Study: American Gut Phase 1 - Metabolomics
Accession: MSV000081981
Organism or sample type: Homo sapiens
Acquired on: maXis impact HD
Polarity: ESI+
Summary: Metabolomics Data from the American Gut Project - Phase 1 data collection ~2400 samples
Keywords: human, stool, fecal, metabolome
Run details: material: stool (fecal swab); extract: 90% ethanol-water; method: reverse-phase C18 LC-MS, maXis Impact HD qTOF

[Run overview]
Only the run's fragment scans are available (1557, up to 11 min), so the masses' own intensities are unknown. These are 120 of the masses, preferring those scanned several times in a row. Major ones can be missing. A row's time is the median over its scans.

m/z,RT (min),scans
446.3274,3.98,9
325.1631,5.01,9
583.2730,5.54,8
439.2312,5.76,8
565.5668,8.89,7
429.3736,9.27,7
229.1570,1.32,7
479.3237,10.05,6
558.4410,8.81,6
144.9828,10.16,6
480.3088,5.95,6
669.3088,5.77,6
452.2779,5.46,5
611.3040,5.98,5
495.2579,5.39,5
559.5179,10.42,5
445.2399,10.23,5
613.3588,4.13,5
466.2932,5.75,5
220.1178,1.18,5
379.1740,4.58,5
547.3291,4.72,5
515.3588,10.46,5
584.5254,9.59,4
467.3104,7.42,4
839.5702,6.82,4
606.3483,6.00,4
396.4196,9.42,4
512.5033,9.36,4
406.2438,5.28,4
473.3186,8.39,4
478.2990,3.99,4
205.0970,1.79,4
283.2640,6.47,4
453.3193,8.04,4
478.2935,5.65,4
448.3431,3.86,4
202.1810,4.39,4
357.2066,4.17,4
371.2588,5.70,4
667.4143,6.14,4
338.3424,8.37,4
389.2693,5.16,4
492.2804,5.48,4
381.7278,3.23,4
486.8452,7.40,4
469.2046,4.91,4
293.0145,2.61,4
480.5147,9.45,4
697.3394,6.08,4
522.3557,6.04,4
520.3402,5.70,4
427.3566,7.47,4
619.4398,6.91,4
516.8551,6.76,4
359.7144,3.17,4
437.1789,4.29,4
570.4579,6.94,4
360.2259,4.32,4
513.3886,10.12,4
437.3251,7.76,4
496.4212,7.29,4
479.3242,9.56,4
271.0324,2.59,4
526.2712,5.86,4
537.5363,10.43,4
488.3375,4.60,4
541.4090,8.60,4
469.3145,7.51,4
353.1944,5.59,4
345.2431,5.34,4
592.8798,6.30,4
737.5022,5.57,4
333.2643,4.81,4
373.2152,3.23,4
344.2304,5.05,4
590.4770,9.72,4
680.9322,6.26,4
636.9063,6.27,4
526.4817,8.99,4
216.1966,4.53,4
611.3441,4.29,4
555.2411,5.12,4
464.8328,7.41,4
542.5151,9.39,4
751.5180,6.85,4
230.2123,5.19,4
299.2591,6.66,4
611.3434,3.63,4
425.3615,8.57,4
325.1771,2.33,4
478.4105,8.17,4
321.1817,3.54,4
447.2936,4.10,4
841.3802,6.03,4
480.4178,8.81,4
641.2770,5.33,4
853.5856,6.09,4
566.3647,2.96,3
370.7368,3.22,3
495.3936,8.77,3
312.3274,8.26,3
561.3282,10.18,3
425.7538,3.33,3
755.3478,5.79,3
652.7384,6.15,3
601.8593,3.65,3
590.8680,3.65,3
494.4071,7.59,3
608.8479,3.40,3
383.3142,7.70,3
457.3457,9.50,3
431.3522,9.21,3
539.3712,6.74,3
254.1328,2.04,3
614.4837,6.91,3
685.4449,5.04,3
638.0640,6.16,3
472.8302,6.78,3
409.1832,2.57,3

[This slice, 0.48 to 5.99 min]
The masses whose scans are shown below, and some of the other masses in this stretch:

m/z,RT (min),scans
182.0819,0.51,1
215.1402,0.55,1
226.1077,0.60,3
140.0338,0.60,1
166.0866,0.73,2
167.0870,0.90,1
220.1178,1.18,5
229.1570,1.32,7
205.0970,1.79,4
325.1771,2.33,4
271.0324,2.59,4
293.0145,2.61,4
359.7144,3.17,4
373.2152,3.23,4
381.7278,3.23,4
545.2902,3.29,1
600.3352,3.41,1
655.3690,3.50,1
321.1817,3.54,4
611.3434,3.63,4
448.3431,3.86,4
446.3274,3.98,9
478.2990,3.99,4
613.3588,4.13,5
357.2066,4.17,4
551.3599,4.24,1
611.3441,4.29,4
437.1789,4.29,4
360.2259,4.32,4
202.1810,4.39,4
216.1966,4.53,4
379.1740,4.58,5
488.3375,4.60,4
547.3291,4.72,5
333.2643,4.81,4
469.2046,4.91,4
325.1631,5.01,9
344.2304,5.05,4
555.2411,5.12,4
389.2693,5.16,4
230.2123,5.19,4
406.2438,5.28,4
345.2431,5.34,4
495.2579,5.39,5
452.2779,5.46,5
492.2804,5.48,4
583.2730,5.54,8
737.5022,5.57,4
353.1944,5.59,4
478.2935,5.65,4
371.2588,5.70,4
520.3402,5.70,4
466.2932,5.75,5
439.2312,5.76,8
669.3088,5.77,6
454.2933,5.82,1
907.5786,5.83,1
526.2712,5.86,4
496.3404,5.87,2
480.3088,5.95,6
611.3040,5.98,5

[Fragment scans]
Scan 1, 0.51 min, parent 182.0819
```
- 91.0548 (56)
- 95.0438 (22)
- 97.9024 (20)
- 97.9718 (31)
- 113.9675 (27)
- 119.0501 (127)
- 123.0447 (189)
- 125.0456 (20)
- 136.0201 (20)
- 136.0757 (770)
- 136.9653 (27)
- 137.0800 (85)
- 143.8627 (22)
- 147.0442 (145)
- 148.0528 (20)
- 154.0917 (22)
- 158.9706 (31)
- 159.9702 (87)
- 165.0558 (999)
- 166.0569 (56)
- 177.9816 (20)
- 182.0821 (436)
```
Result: Tyrosine, C9H11NO3, [M+H]+, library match (level 2). SMILES NC(Cc1ccc(O)cc1)C(=O)O. (Organic acids and derivatives > Carboxylic acids and derivatives).
Annotated peaks:
  m/z 182.0821 C9H12NO3+ (precursor)
  m/z 147.0442 C9H7O2+
  m/z 136.0757 C8H10NO+
  m/z 123.0447 C7H7O2+
  m/z 91.0548 C7H7+

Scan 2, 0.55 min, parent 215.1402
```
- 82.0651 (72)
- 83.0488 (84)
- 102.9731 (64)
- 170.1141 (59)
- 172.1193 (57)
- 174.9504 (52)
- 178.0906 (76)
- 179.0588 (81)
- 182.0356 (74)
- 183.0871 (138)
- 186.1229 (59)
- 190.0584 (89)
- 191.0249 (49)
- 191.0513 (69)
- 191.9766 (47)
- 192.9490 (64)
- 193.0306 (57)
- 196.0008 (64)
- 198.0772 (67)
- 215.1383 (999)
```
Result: Tentative composition C10H19N2O3+. This scan alone may not settle the call.

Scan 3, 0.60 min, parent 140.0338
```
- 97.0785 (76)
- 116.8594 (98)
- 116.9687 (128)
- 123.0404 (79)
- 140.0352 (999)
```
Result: Tentative composition C6H6NO3+.

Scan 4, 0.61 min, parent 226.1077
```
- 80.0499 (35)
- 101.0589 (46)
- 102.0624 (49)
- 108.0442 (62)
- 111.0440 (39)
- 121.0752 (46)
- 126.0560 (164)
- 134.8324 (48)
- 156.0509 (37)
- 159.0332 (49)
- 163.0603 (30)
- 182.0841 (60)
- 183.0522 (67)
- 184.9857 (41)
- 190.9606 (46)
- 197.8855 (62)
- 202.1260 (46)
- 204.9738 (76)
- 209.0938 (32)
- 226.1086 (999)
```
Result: Tentative composition C11H16NO4+. This scan alone may not settle the call.

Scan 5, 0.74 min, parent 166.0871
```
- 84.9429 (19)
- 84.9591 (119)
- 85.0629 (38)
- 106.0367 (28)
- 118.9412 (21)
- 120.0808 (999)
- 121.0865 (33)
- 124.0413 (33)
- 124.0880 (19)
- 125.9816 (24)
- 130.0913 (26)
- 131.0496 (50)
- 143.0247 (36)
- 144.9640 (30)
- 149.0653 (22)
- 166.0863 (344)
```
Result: [M+H]+ of C9H11NO2, probably Phenylalanine, NC(Cc1ccccc1)C(=O)O. This scan alone may not settle the call.
Annotated peaks:
  m/z 166.0863 C9H12NO2+ (precursor)
  m/z 131.0496 C9H7O+
  m/z 120.0808 C8H10N+ phenylalanine immonium
Possible structures for C9H11NO2 [M+H]+ (probability):
  Phenylalanine, NC(Cc1ccccc1)C(=O)O (0.75)
  not listed (0.25)

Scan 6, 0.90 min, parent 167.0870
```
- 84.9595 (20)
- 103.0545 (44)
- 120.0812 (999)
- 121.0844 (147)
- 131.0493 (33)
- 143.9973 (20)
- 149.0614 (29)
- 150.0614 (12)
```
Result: Tentative composition C7H13NNaO2+. What was isolated is the M+1 isotope of that ion.

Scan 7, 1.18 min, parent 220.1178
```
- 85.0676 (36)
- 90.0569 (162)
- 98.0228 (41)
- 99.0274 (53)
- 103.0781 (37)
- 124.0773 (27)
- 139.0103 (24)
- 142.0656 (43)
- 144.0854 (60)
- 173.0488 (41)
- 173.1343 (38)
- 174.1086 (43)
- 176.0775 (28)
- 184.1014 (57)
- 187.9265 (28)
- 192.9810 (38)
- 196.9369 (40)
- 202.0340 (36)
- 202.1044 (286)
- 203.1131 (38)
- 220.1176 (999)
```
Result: C9H18NO5+; most likely C9H17NO5 as [M+H]+. No structure assigned.

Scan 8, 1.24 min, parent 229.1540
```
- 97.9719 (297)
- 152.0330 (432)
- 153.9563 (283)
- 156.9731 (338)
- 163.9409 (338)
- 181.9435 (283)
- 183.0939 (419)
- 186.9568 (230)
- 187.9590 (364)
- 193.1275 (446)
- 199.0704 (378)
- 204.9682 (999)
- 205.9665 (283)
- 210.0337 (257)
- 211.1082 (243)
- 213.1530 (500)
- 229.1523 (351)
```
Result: Tentative composition C11H21N2O3+. This scan alone may not settle the call. Some main peaks are unassigned, so the spectrum may be mixed.

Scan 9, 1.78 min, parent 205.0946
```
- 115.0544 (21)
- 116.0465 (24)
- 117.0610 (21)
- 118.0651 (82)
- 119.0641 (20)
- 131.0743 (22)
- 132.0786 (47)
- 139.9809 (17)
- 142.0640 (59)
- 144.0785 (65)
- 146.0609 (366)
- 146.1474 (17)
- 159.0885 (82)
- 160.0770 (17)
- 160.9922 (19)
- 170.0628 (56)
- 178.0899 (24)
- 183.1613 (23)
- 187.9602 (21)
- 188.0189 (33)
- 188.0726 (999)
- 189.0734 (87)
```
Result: Fragments with one fitting formula: 142.0640 C10H8N+. No formula scored well. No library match.

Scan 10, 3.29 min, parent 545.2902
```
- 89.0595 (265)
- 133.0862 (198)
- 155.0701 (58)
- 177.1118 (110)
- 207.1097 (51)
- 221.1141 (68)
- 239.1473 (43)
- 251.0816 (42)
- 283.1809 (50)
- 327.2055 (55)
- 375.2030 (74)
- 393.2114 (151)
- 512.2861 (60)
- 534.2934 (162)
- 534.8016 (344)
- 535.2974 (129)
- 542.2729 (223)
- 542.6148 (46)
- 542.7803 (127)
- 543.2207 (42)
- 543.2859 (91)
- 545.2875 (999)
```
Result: Fragments with one fitting formula: 89.0595 C4H9O2+. Commonly read as 89.0595 (polyethylene glycol unit), though other structures fit. No formula scored well. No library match.

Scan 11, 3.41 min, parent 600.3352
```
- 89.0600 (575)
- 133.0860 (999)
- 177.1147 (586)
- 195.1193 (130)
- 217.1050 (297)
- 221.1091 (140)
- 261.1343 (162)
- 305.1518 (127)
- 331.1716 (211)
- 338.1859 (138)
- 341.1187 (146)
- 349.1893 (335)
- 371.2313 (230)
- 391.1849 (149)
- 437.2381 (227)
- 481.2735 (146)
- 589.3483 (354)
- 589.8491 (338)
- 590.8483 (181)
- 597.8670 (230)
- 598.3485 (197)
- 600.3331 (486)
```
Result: Fragments with one fitting formula: 89.0600 C4H9O2+. Commonly read as 89.0600 (polyethylene glycol unit), though other structures fit. No formula scored well. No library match.

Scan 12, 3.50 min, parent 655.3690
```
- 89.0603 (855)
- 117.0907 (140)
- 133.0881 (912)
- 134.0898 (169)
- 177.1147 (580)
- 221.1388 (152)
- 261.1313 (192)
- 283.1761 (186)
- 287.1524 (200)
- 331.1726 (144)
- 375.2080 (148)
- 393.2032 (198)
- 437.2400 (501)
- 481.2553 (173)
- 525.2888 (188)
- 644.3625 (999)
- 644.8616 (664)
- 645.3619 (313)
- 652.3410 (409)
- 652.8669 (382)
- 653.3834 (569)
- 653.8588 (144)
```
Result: Fragments with one fitting formula: 89.0603 C4H9O2+. Commonly read as 89.0603 (polyethylene glycol unit), though other structures fit. No formula scored well. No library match.

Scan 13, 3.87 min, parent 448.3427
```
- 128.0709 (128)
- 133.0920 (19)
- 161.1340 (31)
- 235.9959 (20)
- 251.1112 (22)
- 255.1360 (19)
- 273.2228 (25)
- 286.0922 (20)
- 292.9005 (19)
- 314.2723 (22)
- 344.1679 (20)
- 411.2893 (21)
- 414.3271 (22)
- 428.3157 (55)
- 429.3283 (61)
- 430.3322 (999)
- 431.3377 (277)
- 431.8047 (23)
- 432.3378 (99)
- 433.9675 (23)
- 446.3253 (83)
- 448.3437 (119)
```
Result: Ion formula C27H46NO4+; adduct and structure open. Likely class: Steroids and steroid derivatives.
Annotated peaks:
  m/z 448.3437 C27H46NO4+ (precursor)
  m/z 430.3322 C27H44NO3+
  m/z 128.0709 C6H10NO2+

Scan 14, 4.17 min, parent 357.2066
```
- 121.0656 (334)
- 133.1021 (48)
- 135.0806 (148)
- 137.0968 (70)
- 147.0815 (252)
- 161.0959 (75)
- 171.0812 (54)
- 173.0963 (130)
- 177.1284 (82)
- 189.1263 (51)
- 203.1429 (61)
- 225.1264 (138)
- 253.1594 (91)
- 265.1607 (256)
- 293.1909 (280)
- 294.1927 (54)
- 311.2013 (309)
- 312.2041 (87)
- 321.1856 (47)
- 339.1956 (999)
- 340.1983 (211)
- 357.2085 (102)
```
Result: C22H29O4+; most likely C22H28O4 as [M+H]+. No structure assigned. Likely class: Steroids and steroid derivatives.
Annotated peaks:
  m/z 357.2085 C22H29O4+ (precursor)
  m/z 339.1956 C22H27O3+
  m/z 321.1856 C22H25O2+
  m/z 311.2013 C21H27O2+
  m/z 293.1909 C21H25O+
  m/z 253.1594 C18H21O+
  m/z 225.1264 C16H17O+
  m/z 203.1429 C14H19O+
  m/z 189.1263 C13H17O+
  m/z 173.0963 C12H13O+
  m/z 171.0812 C12H11O+
  m/z 161.0959 C11H13O+
  m/z 137.0968 C9H13O+
  m/z 135.0806 C9H11O+
Possible structures for C22H28O4 [M+H]+ (probability):
  CC(C(=O)O)C1CCC2C3CCC4=CC(=O)C=CC4(C)C3C(=O)CC12C (0.08)
  CC1CC2C3CCC4=CC(=O)C=CC4(C)C3CCC2(C)C1C(=O)C(=O)O (0.05)
  CC(C(=O)O)C1CCC2C3CCC4=CC(=O)C=CC4(C)C3CC(=O)C12C (in silico) (0.05)
  CC1CC2C3CCC4=CC(=O)C=CC4(C)C34OC4CC2(C)C1C(=O)CO (0.04)
  not listed (0.78)

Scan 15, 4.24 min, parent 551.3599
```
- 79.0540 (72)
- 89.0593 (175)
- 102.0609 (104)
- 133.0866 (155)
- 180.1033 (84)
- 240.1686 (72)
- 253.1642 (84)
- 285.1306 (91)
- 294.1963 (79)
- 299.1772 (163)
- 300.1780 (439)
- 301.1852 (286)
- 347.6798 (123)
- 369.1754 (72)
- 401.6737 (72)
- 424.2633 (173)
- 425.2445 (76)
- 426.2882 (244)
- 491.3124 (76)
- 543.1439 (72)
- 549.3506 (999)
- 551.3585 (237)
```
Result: Fragments with one fitting formula: 89.0593 C4H9O2+, 79.0540 C6H7+. Commonly read as 89.0593 (polyethylene glycol unit), though other structures fit. No formula scored well. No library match.

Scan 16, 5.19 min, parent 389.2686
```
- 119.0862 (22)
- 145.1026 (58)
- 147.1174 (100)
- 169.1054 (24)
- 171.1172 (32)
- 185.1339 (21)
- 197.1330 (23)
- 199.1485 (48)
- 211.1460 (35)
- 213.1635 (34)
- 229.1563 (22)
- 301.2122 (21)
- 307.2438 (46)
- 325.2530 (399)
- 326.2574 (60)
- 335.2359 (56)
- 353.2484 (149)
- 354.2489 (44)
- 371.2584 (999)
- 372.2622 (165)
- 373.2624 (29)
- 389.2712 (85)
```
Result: Ion formula C24H37O4+; adduct and structure open. Likely class: Steroids and steroid derivatives.
Annotated peaks:
  m/z 389.2712 C24H37O4+ (precursor)
  m/z 371.2584 C24H35O3+
  m/z 353.2484 C24H33O2+
  m/z 335.2359 C24H31O+
  m/z 325.2530 C23H33O+
  m/z 199.1485 C15H19+
  m/z 147.1174 C11H15+

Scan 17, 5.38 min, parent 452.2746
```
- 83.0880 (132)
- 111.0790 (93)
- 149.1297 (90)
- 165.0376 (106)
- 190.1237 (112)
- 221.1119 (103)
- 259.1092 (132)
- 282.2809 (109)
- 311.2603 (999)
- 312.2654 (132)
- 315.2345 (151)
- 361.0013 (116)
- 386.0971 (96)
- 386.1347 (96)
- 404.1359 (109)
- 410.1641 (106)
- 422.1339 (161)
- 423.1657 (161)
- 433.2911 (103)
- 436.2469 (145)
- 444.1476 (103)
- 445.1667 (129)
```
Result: LPE 16:1, C21H42NO7P, [M+H]+; lysophosphatidylethanolamine by its class-specific fragments.
Annotated peaks:
  m/z 436.2469 C20H39NO7P+

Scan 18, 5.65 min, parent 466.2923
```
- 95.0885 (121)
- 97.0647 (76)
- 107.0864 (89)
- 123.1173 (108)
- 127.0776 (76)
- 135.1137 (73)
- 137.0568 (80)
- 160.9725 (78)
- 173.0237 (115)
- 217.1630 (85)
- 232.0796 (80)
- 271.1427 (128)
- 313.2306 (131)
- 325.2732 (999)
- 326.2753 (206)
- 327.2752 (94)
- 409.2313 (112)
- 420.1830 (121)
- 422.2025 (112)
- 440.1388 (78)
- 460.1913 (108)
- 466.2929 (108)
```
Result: LPE 17:1, C22H44NO7P, [M+H]+; lysophosphatidylethanolamine by its class-specific fragments.
Annotated peaks:
  m/z 466.2929 C22H45NO7P+ (precursor)
  m/z 325.2732 C20H37O3+
  m/z 123.1173 C9H15+
  m/z 97.0647 C6H9O+

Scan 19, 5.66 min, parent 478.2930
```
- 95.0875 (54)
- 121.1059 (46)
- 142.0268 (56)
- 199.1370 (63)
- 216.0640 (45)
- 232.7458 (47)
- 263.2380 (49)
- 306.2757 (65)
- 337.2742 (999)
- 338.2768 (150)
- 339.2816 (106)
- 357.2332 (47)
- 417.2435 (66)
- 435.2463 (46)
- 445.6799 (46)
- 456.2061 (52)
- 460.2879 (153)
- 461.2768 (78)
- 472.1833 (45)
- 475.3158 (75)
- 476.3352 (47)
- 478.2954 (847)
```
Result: lysophosphatidylethanolamine; LPE 18:2; C23H44NO7P; [M+H]+.
Annotated peaks:
  m/z 478.2954 C23H45NO7P+ (precursor)
  m/z 337.2742 C21H37O3+
  m/z 263.2380 C18H31O+
  m/z 142.0268 C2H9NO4P+

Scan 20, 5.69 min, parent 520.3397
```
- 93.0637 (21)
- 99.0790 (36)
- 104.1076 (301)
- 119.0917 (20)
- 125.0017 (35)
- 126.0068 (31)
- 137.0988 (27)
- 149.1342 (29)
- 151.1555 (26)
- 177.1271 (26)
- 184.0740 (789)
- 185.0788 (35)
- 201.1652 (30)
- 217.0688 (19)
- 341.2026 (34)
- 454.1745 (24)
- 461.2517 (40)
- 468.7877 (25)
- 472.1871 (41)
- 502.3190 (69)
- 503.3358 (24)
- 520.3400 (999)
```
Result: Level 3: LPC 18:2 | C26H50NO7P | [M+H]+.
Annotated peaks:
  m/z 520.3400 C26H51NO7P+ (precursor)
  m/z 184.0740 C5H15NO4P+
  m/z 104.1076 C5H14NO+

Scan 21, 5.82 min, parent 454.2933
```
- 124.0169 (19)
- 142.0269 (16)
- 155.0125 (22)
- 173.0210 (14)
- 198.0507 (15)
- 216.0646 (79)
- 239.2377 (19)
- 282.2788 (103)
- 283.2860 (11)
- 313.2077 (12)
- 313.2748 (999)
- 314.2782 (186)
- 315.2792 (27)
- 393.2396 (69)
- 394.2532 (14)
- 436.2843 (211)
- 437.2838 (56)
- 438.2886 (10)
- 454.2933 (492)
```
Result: Level 3: LPE 16:0 | C21H44NO7P | [M+H]+.
Annotated peaks:
  m/z 454.2933 C21H45NO7P+ (precursor)
  m/z 393.2396 C19H38O6P+
  m/z 313.2748 C19H37O3+
  m/z 282.2788 C18H36NO+

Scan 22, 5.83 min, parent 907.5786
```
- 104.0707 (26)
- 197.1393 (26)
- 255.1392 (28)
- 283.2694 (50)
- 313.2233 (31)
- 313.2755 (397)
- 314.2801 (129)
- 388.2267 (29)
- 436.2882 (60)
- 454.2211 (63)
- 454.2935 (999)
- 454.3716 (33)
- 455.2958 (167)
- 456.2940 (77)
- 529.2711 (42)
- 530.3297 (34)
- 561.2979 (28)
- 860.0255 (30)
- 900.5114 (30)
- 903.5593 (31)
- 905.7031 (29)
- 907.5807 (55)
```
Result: Comes out with scan 21, and together they fit one molecule, C21H44NO7P, as [M+H]+ there and [2M+H]+ here. That would make the ion C42H89N2O14P2+.

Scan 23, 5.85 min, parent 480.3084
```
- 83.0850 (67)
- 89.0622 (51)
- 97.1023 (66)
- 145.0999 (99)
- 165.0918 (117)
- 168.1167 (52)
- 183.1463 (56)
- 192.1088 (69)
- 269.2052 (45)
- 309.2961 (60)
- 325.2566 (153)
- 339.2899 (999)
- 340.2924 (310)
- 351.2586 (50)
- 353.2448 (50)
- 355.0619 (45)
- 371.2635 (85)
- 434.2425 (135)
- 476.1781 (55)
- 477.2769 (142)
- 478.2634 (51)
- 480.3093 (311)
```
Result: LPE 18:1, C23H46NO7P, [M+H]+; lysophosphatidylethanolamine by its class-specific fragments.
Annotated peaks:
  m/z 480.3093 C23H47NO7P+ (precursor)
  m/z 353.2448 C17H38O5P+
  m/z 339.2899 C21H39O3+
  m/z 145.0999 C11H13+
  m/z 83.0850 C6H11+

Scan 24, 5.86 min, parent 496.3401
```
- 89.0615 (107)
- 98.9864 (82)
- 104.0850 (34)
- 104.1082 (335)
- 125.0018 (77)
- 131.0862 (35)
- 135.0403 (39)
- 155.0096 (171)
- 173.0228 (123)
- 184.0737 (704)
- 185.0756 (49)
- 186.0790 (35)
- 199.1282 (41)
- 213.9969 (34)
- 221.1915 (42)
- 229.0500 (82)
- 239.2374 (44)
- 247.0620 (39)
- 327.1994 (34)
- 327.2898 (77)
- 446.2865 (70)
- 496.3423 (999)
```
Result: LPC 16:0, C24H50NO7P, [M+H]+; lysophosphatidylcholine by its class-specific fragments.
Annotated peaks:
  m/z 496.3423 C24H51NO7P+ (precursor)
  m/z 327.2898 C20H39O3+
  m/z 239.2374 C16H31O+
  m/z 184.0737 C5H15NO4P+
  m/z 155.0096 C3H8O5P+
  m/z 131.0862 C10H11+

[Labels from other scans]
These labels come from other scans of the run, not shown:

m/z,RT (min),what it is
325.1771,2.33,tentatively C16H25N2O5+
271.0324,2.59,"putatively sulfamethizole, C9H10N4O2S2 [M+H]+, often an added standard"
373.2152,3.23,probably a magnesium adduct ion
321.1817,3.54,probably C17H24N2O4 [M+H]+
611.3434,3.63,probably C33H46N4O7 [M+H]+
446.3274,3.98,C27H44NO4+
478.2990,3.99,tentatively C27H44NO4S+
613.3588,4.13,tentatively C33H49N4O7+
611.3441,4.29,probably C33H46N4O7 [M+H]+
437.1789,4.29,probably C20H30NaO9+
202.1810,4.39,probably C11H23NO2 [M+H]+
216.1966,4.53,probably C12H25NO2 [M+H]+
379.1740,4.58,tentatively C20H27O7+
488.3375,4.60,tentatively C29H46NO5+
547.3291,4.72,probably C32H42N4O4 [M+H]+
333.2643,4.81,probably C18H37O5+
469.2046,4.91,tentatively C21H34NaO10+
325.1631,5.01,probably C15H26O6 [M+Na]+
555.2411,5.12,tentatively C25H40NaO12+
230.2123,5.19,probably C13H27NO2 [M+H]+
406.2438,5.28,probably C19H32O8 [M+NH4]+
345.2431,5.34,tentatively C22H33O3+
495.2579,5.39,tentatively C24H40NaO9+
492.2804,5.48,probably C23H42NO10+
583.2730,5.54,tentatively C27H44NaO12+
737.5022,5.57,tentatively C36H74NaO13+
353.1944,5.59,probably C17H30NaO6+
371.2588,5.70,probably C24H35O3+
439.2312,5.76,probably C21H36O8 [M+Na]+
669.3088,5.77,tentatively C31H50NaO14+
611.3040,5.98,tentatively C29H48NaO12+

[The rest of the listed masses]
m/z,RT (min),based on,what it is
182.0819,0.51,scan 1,"putatively Tyrosine, C9H11NO3 [M+H]+"
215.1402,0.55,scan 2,tentatively C10H19N2O3+
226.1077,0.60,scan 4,tentatively C11H16NO4+
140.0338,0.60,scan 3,tentatively C6H6NO3+
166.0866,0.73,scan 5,"likely Phenylalanine, C9H11NO2 [M+H]+"
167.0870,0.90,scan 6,perhaps an isotope peak of C7H13NNaO2+
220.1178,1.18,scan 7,probably C9H17NO5 [M+H]+
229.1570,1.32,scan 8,tentatively C11H21N2O3+ (the spectrum may be mixed)
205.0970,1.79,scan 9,no label
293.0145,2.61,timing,"probably [M+Na]+ of the molecule that gives 271.0324 (putatively sulfamethizole), often an added standard"
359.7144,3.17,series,"likely an ethoxylated polymer, one of a series 44.026 Da apart in neutral mass"
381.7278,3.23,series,"likely an ethoxylated polymer, one of a series 44.026 Da apart in neutral mass"
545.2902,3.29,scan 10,no label
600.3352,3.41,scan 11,no label
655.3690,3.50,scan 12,no label
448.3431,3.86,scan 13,C27H46NO4+
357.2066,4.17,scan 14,probably C22H28O4 [M+H]+
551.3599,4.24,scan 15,no label
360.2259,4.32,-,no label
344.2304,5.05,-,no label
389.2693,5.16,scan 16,C24H37O4+
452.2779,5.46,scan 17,"LPE 16:1, C21H42NO7P [M+H]+"
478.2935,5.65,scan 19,"LPE 18:2, C23H44NO7P [M+H]+"
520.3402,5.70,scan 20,"LPC 18:2, C26H50NO7P [M+H]+"
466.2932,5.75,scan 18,"LPE 17:1, C22H44NO7P [M+H]+"
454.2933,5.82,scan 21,"LPE 16:0, C21H44NO7P [M+H]+"
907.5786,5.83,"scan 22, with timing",probably [2M+H]+ of the molecule that gives 454.2933 (LPE 16:0)
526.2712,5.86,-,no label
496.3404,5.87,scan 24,"LPC 16:0, C24H50NO7P [M+H]+"
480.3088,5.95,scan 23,"LPE 18:1, C23H46NO7P [M+H]+"

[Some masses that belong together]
- At 2.59 min, 2 masses probably come from one molecule, putatively sulfamethizole (C9H10N4O2S2), often an added standard: 271.0324 [M+H]+ and 293.0145 [M+Na]+.
- At 5.82 min, 2 masses probably come from one molecule, LPE 16:0 (C21H44NO7P): 454.2933 [M+H]+ and 907.5786 [2M+H]+.